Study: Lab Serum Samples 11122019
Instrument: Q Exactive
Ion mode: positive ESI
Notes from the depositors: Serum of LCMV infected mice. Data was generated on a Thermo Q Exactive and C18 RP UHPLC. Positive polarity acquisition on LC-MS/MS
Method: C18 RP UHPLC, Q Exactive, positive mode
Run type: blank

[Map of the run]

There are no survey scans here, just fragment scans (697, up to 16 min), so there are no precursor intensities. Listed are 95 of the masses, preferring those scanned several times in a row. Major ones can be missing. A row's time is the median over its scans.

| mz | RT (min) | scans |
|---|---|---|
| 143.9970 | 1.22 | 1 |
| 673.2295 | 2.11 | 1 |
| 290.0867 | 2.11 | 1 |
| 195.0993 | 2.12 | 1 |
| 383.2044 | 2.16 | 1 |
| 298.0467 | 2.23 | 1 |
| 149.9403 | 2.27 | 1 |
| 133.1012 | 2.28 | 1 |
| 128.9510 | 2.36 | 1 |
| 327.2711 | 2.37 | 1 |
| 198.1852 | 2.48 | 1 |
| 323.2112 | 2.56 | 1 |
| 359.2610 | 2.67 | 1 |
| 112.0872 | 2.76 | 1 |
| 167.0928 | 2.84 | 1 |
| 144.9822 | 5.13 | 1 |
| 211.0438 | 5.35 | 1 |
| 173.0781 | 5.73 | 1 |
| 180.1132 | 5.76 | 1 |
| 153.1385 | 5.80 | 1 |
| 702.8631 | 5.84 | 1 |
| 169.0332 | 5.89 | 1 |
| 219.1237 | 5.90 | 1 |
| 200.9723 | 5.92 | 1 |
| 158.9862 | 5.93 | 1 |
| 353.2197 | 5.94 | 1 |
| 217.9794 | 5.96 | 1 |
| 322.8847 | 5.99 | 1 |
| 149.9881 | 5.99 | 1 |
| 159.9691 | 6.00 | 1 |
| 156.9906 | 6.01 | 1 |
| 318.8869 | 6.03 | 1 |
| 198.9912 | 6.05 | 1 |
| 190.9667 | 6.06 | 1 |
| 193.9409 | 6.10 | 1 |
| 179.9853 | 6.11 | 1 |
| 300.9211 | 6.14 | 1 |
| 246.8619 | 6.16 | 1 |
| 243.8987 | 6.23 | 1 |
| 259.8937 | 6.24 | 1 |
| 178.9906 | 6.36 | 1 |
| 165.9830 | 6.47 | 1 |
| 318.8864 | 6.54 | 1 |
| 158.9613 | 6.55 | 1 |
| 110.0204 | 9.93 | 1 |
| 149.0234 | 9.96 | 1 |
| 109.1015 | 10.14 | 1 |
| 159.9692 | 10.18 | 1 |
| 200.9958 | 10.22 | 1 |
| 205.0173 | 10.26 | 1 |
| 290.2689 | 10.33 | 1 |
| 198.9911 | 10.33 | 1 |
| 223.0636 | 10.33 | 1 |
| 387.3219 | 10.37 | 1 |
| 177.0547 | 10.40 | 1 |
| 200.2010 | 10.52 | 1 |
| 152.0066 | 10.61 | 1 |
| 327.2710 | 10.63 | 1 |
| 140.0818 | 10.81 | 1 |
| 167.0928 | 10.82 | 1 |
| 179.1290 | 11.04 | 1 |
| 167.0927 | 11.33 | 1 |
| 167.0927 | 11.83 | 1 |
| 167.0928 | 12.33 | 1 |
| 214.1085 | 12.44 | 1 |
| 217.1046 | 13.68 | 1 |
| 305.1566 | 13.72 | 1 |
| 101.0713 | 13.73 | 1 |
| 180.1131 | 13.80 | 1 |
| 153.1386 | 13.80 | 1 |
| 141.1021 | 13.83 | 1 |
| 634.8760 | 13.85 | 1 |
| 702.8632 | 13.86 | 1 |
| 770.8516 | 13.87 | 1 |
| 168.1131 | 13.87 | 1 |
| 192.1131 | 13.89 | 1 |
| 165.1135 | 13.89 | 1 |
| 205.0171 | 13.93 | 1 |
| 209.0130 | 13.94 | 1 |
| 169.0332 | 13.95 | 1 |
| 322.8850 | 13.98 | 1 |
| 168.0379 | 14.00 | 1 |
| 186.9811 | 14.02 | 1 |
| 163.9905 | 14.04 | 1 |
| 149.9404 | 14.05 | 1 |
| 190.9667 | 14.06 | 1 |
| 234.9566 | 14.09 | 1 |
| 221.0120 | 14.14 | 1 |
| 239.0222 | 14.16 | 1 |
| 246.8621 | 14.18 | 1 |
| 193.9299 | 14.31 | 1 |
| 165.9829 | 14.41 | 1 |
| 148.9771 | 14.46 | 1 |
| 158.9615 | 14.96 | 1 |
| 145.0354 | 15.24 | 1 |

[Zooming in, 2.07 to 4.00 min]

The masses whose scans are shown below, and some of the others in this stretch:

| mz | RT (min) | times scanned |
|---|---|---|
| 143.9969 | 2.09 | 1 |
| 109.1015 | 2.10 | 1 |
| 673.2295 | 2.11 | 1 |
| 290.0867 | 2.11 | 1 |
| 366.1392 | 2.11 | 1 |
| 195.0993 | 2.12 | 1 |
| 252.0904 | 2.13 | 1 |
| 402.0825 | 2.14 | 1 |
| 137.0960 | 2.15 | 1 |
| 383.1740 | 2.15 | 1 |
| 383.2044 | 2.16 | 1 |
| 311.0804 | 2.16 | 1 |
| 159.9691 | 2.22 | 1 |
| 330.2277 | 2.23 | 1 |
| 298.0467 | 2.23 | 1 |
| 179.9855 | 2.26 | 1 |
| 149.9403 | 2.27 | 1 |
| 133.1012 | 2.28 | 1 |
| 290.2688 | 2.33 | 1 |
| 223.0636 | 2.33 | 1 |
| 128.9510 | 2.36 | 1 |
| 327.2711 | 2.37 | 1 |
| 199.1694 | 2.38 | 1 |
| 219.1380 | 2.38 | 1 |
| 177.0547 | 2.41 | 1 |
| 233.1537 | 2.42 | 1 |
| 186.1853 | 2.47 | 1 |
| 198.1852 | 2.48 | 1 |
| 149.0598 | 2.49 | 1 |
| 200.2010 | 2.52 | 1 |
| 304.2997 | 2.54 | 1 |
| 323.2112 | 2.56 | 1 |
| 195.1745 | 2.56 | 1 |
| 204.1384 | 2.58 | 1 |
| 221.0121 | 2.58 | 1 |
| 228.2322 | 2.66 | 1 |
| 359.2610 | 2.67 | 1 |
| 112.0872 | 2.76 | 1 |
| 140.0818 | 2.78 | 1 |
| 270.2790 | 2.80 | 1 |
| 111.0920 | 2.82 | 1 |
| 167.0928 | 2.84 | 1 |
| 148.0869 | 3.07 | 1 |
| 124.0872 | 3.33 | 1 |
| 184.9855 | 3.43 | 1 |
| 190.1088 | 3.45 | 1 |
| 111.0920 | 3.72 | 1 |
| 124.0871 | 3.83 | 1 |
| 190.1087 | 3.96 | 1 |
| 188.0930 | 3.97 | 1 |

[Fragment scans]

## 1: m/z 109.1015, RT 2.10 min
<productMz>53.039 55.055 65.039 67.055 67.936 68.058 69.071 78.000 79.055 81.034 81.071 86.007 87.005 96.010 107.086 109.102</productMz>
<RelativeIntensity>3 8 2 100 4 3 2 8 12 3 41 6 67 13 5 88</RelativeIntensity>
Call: The ion is C8H13+. Estimated probability 1.00.
Assigned peaks: 55.055 = C4H7+ (loss of C4H6); 67.055 = C5H7+ (loss of C3H6); 79.055 = C6H7+ (loss of C2H6); 81.071 = C6H9+ (loss of C2H4); 109.102 = precursor

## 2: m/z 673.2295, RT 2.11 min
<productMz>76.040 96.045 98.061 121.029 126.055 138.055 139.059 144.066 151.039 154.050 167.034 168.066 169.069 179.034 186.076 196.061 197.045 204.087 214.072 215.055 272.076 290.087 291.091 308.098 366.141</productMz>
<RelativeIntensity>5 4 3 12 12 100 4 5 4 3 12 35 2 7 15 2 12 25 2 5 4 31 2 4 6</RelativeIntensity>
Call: The ion is C25H41N2O19+. Estimated probability 1.00.
Assigned peaks: 76.040 = C2H6NO2+; 121.029 = C7H5O2+; 126.055 = C6H8NO2+; 138.055 = C7H8NO2+; 144.066 = C6H10NO3+; 167.034 = C8H7O4+; 168.066 = C8H10NO3+; 179.034 = C9H7O4+; 186.076 = C8H12NO4+; 197.045 = C9H9O5+; 204.087 = C8H14NO5+; 366.141 = C14H24NO10+
Ranked candidates for C25H42N2O20 [M+H-H2O]+: beta-Neup5Gc-(2->6)-Galp-(1->4)-GlcpNAc, CC(=O)NC1C(O)OC(CO)C(OC2OC(COC3(C(=O)O)CC(O)C(NC(=O)CO)C(C(O)C(O)CO)O3)C(O)C(O)C2O)C1O (9%); alpha-Neup5Gc-(2->3)-Galp-(1->4)-GlcNAcp, CC(=O)NC1C(O)OC(CO)C(OC2OC(CO)C(O)C(OC3(C(=O)O)CC(O)C(NC(=O)CO)C(C(O)C(O)CO)O3)C2O)C1O (4%); not listed (87%)

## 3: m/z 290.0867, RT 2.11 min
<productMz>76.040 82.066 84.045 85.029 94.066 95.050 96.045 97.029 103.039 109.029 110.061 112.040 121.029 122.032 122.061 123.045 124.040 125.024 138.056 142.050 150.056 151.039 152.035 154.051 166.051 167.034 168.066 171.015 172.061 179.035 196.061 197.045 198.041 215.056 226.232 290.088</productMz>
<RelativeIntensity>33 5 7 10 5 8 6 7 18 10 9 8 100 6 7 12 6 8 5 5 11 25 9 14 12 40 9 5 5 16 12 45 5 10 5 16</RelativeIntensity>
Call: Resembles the [M+H-2H2O]+ spectrum of N-acetylneuraminate (CC(=O)NC1C(O)CC(O)(C(=O)O)OC1C(O)C(O)CO, m/z 274.0921); the precursor differs by +O. Ion formula C11H16NO8+. Probably an extra oxygen (hydroxylated or oxidized form); the site is not known. The formula is firmer than the structure.
Assigned peaks: 76.040 = C2H6NO2+; 82.066 = C5H8N+; 84.045 = C4H6NO+; 85.029 = C4H5O2+; 95.050 = C6H7O+ (loss of C5H9NO7); 96.045 = C5H6NO+ (loss of C6H10O7); 97.029 = C5H5O2+ (loss of C6H11NO6); 103.039 = C4H7O3+ (loss of C7H9NO5); 110.061 = C6H8NO+ (loss of C5H8O7); 112.040 = C5H6NO2+ (loss of C6H10O6); 121.029 = C7H5O2+ (loss of C4H11NO6); 122.061 = C7H8NO+ (loss of C4H8O7); 123.045 = C7H7O2+ (loss of C4H9NO6); 124.040 = C6H6NO2+ (loss of C5H10O6); 125.024 = C6H5O3+ (loss of C5H11NO5); 138.056 = C7H8NO2+ (loss of C4H8O6); 142.050 = C6H8NO3+ (loss of C5H8O5); 150.056 = C8H8NO2+ (loss of C3H8O6); 151.039 = C8H7O3+ (loss of C3H9NO5); 152.035 = C7H6NO3+ (loss of C4H10O5); 154.051 = C7H8NO3+ (loss of C4H8O5); 166.051 = C8H8NO3+ (loss of C3H8O5); 167.034 = C8H7O4+ (loss of C3H9NO4); 168.066 = C8H10NO3+ (loss of C3H6O5); 172.061 = C7H10NO4+ (loss of C4H6O4); 179.035 = C9H7O4+; 196.061 = C9H10NO4+ (loss of C2H6O4); 197.045 = C9H9O5+ (loss of C2H7NO3); 198.041 = C8H8NO5+ (loss of C3H8O3); 215.056 = C9H11O6+ (loss of C2H5NO2); 290.088 = precursor

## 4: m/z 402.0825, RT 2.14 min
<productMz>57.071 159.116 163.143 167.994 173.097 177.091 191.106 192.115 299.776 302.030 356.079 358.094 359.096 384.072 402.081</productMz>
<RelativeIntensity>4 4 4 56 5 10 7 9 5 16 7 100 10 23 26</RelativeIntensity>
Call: Precursor ion composition C19H16NO9+; no structure assigned.
Assigned peaks: 302.030 = C14H8NO7+ (loss of C5H8O2); 356.079 = C18H14NO7+ (loss of CH2O2); 358.094 = C18H16NO7+ (loss of CO2); 384.072 = C19H14NO8+ (loss of H2O); 402.081 = precursor

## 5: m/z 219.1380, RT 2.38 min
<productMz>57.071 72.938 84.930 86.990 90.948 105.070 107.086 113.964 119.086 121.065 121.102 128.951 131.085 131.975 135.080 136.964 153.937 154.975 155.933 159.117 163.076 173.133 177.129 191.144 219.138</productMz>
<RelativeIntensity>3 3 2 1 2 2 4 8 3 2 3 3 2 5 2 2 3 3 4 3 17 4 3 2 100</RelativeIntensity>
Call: The ion is C14H19O2+. Estimated probability 0.98.
Assigned peaks: 57.071 = C4H9+ (loss of C10H10O2); 105.070 = C8H9+ (loss of C6H10O2); 107.086 = C8H11+ (loss of C6H8O2); 119.086 = C9H11+ (loss of C5H8O2); 121.065 = C8H9O+ (loss of C6H10O); 121.102 = C9H13+ (loss of C5H6O2); 131.085 = C10H11+ (loss of C4H8O2); 135.080 = C9H11O+ (loss of C5H8O); 159.117 = C12H15+ (loss of C2H4O2); 163.076 = C10H11O2+ (loss of C4H8); 173.133 = C13H17+ (loss of CH2O2); 177.129 = C12H17O+ (loss of C2H2O); 191.144 = C13H19O+ (loss of CO); 219.138 = precursor

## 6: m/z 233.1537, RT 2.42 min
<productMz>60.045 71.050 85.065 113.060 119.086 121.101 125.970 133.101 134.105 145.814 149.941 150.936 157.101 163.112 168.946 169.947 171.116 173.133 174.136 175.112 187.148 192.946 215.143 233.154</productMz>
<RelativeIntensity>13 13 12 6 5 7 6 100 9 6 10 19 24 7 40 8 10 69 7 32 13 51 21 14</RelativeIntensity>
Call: The ion is C15H21O2+. Estimated probability 0.98.
Assigned peaks: 71.050 = C4H7O+ (loss of C11H14O); 85.065 = C5H9O+ (loss of C10H12O); 113.060 = C6H9O2+ (loss of C9H12); 119.086 = C9H11+ (loss of C6H10O2); 121.101 = C9H13+ (loss of C6H8O2); 133.101 = C10H13+ (loss of C5H8O2); 157.101 = C12H13+ (loss of C3H8O2); 163.112 = C11H15O+ (loss of C4H6O); 173.133 = C13H17+ (loss of C2H4O2); 175.112 = C12H15O+ (loss of C3H6O); 215.143 = C15H19O+ (loss of H2O); 233.154 = precursor
Ranked candidates for C15H20O2 [M+H]+: 1-(2,4,6-trimethylphenyl)hexane-2,5-dione, CC(=O)CCC(=O)Cc1c(C)cc(C)cc1C (22%); not listed (78%)

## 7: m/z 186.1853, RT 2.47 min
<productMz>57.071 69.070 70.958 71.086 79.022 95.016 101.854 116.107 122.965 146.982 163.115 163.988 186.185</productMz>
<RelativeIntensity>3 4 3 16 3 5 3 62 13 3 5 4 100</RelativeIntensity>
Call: Ion C11H24NO+, likely [M+H]+ of C11H23NO; structure open. Estimated probability 0.95.
Assigned peaks: 57.071 = C4H9+ (loss of C7H15NO); 69.070 = C5H9+ (loss of C6H15NO); 71.086 = C5H11+ (loss of C6H13NO); 116.107 = C6H14NO+ (loss of C5H10); 186.185 = precursor
Ranked candidates for C11H23NO [M+H]+: CCC(C)CNC(=O)C(C)C(C)C (in silico) (15%); 3-methyl-N-(2-methylbutyl)pentanamide, CCC(C)CNC(=O)CC(C)CC (6%); 2,3-dimethyl-N-(3-methylbutyl)butanamide, CC(C)CCNC(=O)C(C)C(C)C (3%); N-[(2S)-2-methylbutyl]hexanamide, CCCCCC(=O)NCC(C)CC (3%); not listed (73%)

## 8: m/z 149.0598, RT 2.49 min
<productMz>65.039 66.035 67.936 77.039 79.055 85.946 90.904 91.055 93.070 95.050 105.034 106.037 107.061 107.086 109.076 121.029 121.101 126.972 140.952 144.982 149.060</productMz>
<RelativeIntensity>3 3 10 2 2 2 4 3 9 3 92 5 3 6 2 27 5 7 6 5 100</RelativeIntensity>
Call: The ion is C9H9O2+. Estimated probability 0.99.
Assigned peaks: 93.070 = C7H9+ (loss of C2O2); 105.034 = C7H5O+ (loss of C2H4O); 121.029 = C7H5O2+ (loss of C2H4); 149.060 = precursor

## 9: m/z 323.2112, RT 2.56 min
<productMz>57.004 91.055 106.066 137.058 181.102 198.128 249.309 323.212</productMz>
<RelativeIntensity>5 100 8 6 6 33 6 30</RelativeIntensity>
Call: Ion C21H27N2O+, likely [M+H]+ of C21H26N2O; structure open. Estimated probability 0.99. Class: Benzene and substituted derivatives.
Assigned peaks: 91.055 = C7H7+; 106.066 = C7H8N+; 181.102 = C14H13+ (loss of C7H14N2O); 198.128 = C14H16N+ (loss of C7H11NO); 323.212 = precursor
Ranked candidates for C21H26N2O [M+H]+: 3-Cyclohexyl-1,1-dibenzylurea, O=C(NC1CCCCC1)N(Cc1ccccc1)Cc1ccccc1 (35%); not listed (65%)

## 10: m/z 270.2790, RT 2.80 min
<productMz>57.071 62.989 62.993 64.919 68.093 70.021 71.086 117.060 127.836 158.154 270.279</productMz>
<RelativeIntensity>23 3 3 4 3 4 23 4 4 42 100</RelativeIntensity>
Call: Ion C17H36NO+, likely [M+H]+ of C17H35NO; structure open. Estimated probability 0.95.
Assigned peaks: 57.071 = C4H9+; 71.086 = C5H11+ (loss of C12H25NO); 158.154 = C9H20NO+ (loss of C8H16); 270.279 = precursor
Ranked candidates for C17H35NO [M+H]+: N,N-bis(2-ethylhexyl)formamide, CCCCC(CC)CN(C=O)CC(CC)CCCC (15%); N,N-dioctylformamide, CCCCCCCCN(C=O)CCCCCCCC (6%); N-octylnonanamide, CCCCCCCCNC(=O)CCCCCCCC (4%); not listed (75%)

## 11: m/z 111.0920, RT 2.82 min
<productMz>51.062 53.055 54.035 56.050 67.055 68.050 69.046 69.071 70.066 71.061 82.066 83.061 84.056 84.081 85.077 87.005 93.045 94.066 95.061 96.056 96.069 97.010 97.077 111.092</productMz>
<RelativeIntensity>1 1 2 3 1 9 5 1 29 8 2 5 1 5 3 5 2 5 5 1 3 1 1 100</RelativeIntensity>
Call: The ion is C6H11N2+. Estimated probability 1.00.
Assigned peaks: 54.035 = C3H4N+ (loss of C3H7N); 56.050 = C3H6N+ (loss of C3H5N); 68.050 = C4H6N+ (loss of C2H5N); 69.046 = C3H5N2+ (loss of C3H6); 70.066 = C4H8N+ (loss of C2H3N); 71.061 = C3H7N2+ (loss of C3H4); 82.066 = C5H8N+ (loss of CH3N); 83.061 = C4H7N2+ (loss of C2H4); 84.081 = C5H10N+ (loss of HCN); 85.077 = C4H9N2+ (loss of C2H2); 94.066 = C6H8N+ (loss of NH3); 95.061 = C5H7N2+ (loss of CH4); 111.092 = precursor

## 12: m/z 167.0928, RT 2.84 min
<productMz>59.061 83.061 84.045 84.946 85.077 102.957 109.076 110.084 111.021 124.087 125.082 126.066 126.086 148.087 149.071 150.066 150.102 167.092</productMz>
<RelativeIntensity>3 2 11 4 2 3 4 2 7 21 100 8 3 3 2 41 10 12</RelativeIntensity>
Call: The ion is C7H11N4O+. Estimated probability 0.95.
Assigned peaks: 84.045 = C4H6NO+ (loss of C3H5N3); 109.076 = C6H9N2+ (loss of CH2N2O); 124.087 = C6H10N3+ (loss of HNCO); 125.082 = C5H9N4+ (loss of C2H2O); 126.066 = C5H8N3O+ (loss of C2H3N); 150.066 = C7H8N3O+ (loss of NH3); 167.092 = precursor
Ranked candidates for C7H10N4O [M+H]+: CC(=O)Nc1nc(C)nc(C)n1 (in silico) (9%); N-(4-amino-2-methylpyrimidin-5-yl)acetamide, CC(=O)Nc1cnc(C)nc1N (5%); N-(2-amino-6-methylpyrimidin-4-yl)acetamide, CC(=O)Nc1cc(C)nc(N)n1 (5%); not listed (81%)

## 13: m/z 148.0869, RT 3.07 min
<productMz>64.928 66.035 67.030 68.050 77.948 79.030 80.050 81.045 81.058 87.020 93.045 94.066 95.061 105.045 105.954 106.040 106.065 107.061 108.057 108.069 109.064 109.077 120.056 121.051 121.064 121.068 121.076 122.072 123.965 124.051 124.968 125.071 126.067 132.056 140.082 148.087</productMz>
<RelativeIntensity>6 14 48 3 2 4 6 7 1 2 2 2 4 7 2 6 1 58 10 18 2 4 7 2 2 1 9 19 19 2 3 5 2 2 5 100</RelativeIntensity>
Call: The ion is C8H10N3+. Estimated probability 0.93.
Assigned peaks: 66.035 = C4H4N+ (loss of C4H6N2); 67.030 = C3H3N2+ (loss of C5H7N); 68.050 = C4H6N+ (loss of C4H4N2); 79.030 = C4H3N2+ (loss of C4H7N); 80.050 = C5H6N+ (loss of C3H4N2); 81.045 = C4H5N2+ (loss of C4H5N); 95.061 = C5H7N2+ (loss of C3H3N); 105.045 = C6H5N2+ (loss of C2H5N); 106.040 = C5H4N3+ (loss of C3H6); 107.061 = C6H7N2+ (loss of C2H3N); 108.057 = C5H6N3+ (loss of C3H4); 108.069 = C6H8N2+•; 109.077 = C6H9N2+ (loss of C2HN); 120.056 = C6H6N3+ (loss of C2H4); 121.076 = C7H9N2+ (loss of HCN); 122.072 = C6H8N3+ (loss of C2H2); 148.087 = precursor

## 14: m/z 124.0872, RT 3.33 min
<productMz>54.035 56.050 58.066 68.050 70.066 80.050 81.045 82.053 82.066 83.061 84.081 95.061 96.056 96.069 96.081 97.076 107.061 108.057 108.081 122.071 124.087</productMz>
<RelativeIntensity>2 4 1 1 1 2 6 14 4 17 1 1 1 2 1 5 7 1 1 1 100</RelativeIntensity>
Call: The ion is C6H10N3+. Estimated probability 1.00.
Assigned peaks: 54.035 = C3H4N+ (loss of C3H6N2); 56.050 = C3H6N+ (loss of C3H4N2); 58.066 = C3H8N+ (loss of C3H2N2); 68.050 = C4H6N+ (loss of C2H4N2); 70.066 = C4H8N+ (loss of C2H2N2); 80.050 = C5H6N+ (loss of CH4N2); 81.045 = C4H5N2+ (loss of C2H5N); 82.066 = C5H8N+ (loss of CH2N2); 83.061 = C4H7N2+ (loss of C2H3N); 84.081 = C5H10N+ (loss of CN2); 95.061 = C5H7N2+ (loss of CH3N); 96.056 = C4H6N3+ (loss of C2H4); 97.076 = C5H9N2+ (loss of HCN); 107.061 = C6H7N2+ (loss of NH3); 124.087 = precursor

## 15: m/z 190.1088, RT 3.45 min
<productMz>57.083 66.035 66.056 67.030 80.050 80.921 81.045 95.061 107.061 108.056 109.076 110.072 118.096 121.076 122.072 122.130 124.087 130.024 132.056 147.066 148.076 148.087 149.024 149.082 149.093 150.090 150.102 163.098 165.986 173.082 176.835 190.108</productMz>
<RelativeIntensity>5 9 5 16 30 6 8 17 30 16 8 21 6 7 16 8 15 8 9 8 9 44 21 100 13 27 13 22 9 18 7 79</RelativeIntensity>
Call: The ion is C9H12N5+. Estimated probability 0.99.
Assigned peaks: 66.035 = C4H4N+ (loss of C5H8N4); 67.030 = C3H3N2+ (loss of C6H9N3); 80.050 = C5H6N+ (loss of C4H6N4); 81.045 = C4H5N2+ (loss of C5H7N3); 95.061 = C5H7N2+ (loss of C4H5N3); 107.061 = C6H7N2+ (loss of C3H5N3); 108.056 = C5H6N3+ (loss of C4H6N2); 109.076 = C6H9N2+ (loss of C3H3N3); 110.072 = C5H8N3+ (loss of C4H4N2); 121.076 = C7H9N2+ (loss of C2H3N3); 122.072 = C6H8N3+ (loss of C3H4N2); 124.087 = C6H10N3+ (loss of C3H2N2); 132.056 = C7H6N3+ (loss of C2H6N2); 148.087 = C8H10N3+ (loss of CH2N2); 149.082 = C7H9N4+ (loss of C2H3N); 163.098 = C8H11N4+ (loss of HCN); 190.108 = precursor

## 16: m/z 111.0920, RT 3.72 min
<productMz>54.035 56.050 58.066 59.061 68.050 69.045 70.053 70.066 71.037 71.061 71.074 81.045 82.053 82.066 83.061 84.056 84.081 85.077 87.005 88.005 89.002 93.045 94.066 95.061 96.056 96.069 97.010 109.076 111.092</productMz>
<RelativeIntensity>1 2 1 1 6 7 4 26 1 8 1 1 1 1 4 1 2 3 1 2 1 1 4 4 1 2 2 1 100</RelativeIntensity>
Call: The ion is C6H11N2+. Estimated probability 1.00.
Assigned peaks: 54.035 = C3H4N+ (loss of C3H7N); 56.050 = C3H6N+ (loss of C3H5N); 58.066 = C3H8N+ (loss of C3H3N); 68.050 = C4H6N+ (loss of C2H5N); 69.045 = C3H5N2+ (loss of C3H6); 70.066 = C4H8N+ (loss of C2H3N); 71.061 = C3H7N2+ (loss of C3H4); 83.061 = C4H7N2+ (loss of C2H4); 84.081 = C5H10N+ (loss of HCN); 85.077 = C4H9N2+ (loss of C2H2); 94.066 = C6H8N+ (loss of NH3); 95.061 = C5H7N2+ (loss of CH4); 111.092 = precursor

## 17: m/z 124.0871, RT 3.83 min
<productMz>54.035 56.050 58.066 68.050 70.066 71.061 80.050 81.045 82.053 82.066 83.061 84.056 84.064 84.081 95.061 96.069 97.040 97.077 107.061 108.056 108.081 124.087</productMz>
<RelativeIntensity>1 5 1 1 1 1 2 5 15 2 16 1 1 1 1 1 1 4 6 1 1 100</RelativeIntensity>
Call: The ion is C6H10N3+. Estimated probability 1.00.
Assigned peaks: 54.035 = C3H4N+ (loss of C3H6N2); 56.050 = C3H6N+ (loss of C3H4N2); 68.050 = C4H6N+ (loss of C2H4N2); 70.066 = C4H8N+ (loss of C2H2N2); 80.050 = C5H6N+ (loss of CH4N2); 81.045 = C4H5N2+ (loss of C2H5N); 82.066 = C5H8N+ (loss of CH2N2); 83.061 = C4H7N2+ (loss of C2H3N); 84.081 = C5H10N+ (loss of CN2); 95.061 = C5H7N2+ (loss of CH3N); 97.077 = C5H9N2+ (loss of HCN); 107.061 = C6H7N2+ (loss of NH3); 108.056 = C5H6N3+ (loss of CH4); 124.087 = precursor

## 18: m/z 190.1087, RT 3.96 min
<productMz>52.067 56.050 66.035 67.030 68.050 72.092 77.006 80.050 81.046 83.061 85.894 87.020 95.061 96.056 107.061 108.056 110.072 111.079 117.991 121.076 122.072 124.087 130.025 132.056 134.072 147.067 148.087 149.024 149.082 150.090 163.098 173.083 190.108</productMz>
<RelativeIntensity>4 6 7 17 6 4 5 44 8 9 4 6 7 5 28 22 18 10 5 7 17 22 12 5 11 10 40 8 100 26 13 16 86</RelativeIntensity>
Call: The ion is C9H12N5+. Estimated probability 0.99.
Assigned peaks: 56.050 = C3H6N+ (loss of C6H6N4); 66.035 = C4H4N+ (loss of C5H8N4); 67.030 = C3H3N2+ (loss of C6H9N3); 68.050 = C4H6N+ (loss of C5H6N4); 80.050 = C5H6N+ (loss of C4H6N4); 81.046 = C4H5N2+ (loss of C5H7N3); 83.061 = C4H7N2+ (loss of C5H5N3); 95.061 = C5H7N2+ (loss of C4H5N3); 96.056 = C4H6N3+ (loss of C5H6N2); 107.061 = C6H7N2+ (loss of C3H5N3); 108.056 = C5H6N3+ (loss of C4H6N2); 110.072 = C5H8N3+ (loss of C4H4N2); 121.076 = C7H9N2+ (loss of C2H3N3); 122.072 = C6H8N3+ (loss of C3H4N2); 124.087 = C6H10N3+ (loss of C3H2N2); 132.056 = C7H6N3+ (loss of C2H6N2); 134.072 = C7H8N3+ (loss of C2H4N2); 147.067 = C7H7N4+ (loss of C2H5N); 148.087 = C8H10N3+ (loss of CH2N2); 149.082 = C7H9N4+ (loss of C2H3N); 150.090 = C7H10N4+•; 163.098 = C8H11N4+ (loss of HCN); 173.083 = C9H9N4+ (loss of NH3); 190.108 = precursor

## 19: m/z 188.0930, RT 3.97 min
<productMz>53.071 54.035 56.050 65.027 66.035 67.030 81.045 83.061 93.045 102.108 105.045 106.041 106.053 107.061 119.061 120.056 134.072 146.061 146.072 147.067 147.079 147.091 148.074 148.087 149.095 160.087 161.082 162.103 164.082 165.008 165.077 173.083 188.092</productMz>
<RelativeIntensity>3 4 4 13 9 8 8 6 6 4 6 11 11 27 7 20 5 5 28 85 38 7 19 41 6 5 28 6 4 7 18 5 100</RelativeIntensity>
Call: Ranked ion formulas (unconfirmed): C9H10N5+, score 0.82. Under C9H10N5+: assigned ions: 161.082 C8H9N4+, 148.087 C8H10N3+, 147.067 C7H7N4+, 146.072 C8H8N3+, 134.072 C7H8N3+, 120.056 C6H6N3+, 119.061 C7H7N2+, 107.061 C6H7N2+, 106.041 C5H4N3+, 105.045 C6H5N2+, 93.045 C5H5N2+, 83.061 C4H7N2+, 81.045 C4H5N2+, 67.030 C3H3N2+, 66.035 C4H4N+, 56.050 C3H6N+, 54.035 C3H4N+. Precursor loses HCN to 161.082.

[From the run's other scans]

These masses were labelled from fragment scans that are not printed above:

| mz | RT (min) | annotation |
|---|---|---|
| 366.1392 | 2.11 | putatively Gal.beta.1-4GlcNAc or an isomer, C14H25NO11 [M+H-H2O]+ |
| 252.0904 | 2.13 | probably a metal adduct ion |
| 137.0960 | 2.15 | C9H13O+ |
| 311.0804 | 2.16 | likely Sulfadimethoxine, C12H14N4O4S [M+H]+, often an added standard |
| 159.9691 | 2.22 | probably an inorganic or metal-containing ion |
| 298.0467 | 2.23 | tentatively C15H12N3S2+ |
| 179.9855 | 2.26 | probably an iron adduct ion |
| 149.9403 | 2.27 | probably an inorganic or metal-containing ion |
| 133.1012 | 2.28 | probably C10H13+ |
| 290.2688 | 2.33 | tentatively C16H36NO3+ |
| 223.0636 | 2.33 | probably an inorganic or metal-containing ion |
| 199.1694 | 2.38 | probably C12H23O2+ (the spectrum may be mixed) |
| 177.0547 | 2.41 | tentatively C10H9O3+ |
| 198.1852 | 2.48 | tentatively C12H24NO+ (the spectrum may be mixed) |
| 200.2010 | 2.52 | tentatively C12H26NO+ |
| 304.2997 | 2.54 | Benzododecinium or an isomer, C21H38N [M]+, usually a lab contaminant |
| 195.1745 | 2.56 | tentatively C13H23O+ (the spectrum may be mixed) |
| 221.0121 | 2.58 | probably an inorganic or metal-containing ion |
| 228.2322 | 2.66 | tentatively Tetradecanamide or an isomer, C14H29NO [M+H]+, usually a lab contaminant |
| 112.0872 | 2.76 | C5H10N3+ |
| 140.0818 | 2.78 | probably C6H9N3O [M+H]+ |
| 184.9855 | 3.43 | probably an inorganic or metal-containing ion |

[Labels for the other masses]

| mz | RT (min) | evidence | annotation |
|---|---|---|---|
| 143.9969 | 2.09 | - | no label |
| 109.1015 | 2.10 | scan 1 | C8H13+ |
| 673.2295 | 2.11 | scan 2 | C25H41N2O19+ |
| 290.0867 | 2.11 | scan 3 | C11H16NO8+ |
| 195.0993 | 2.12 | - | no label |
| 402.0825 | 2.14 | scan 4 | C19H16NO9+ |
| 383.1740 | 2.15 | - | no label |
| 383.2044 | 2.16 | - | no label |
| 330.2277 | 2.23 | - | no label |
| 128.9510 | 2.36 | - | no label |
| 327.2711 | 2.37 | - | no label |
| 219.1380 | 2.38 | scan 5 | C14H19O2+ |
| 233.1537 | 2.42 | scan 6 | C15H21O2+ |
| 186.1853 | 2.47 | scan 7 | probably C11H23NO [M+H]+ |
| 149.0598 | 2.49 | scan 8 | C9H9O2+ |
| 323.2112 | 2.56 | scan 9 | probably C21H26N2O [M+H]+ |
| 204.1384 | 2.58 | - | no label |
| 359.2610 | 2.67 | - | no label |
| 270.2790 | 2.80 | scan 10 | probably C17H35NO [M+H]+ |
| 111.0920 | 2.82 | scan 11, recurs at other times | C6H11N2+ (perhaps background, or a peak's tail) |
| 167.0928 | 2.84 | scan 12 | C7H11N4O+ |
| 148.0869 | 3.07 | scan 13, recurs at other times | C8H10N3+ (perhaps background, or a peak's tail) |
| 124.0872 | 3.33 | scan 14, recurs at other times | C6H10N3+ (perhaps background, or a peak's tail) |
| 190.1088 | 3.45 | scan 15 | C9H12N5+ |
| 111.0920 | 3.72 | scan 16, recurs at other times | C6H11N2+ (perhaps background, or a peak's tail) |
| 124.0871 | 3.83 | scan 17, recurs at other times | C6H10N3+ (perhaps background, or a peak's tail) |
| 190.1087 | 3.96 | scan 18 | C9H12N5+ |
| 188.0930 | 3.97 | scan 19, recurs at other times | no label (perhaps background, or a peak's tail) |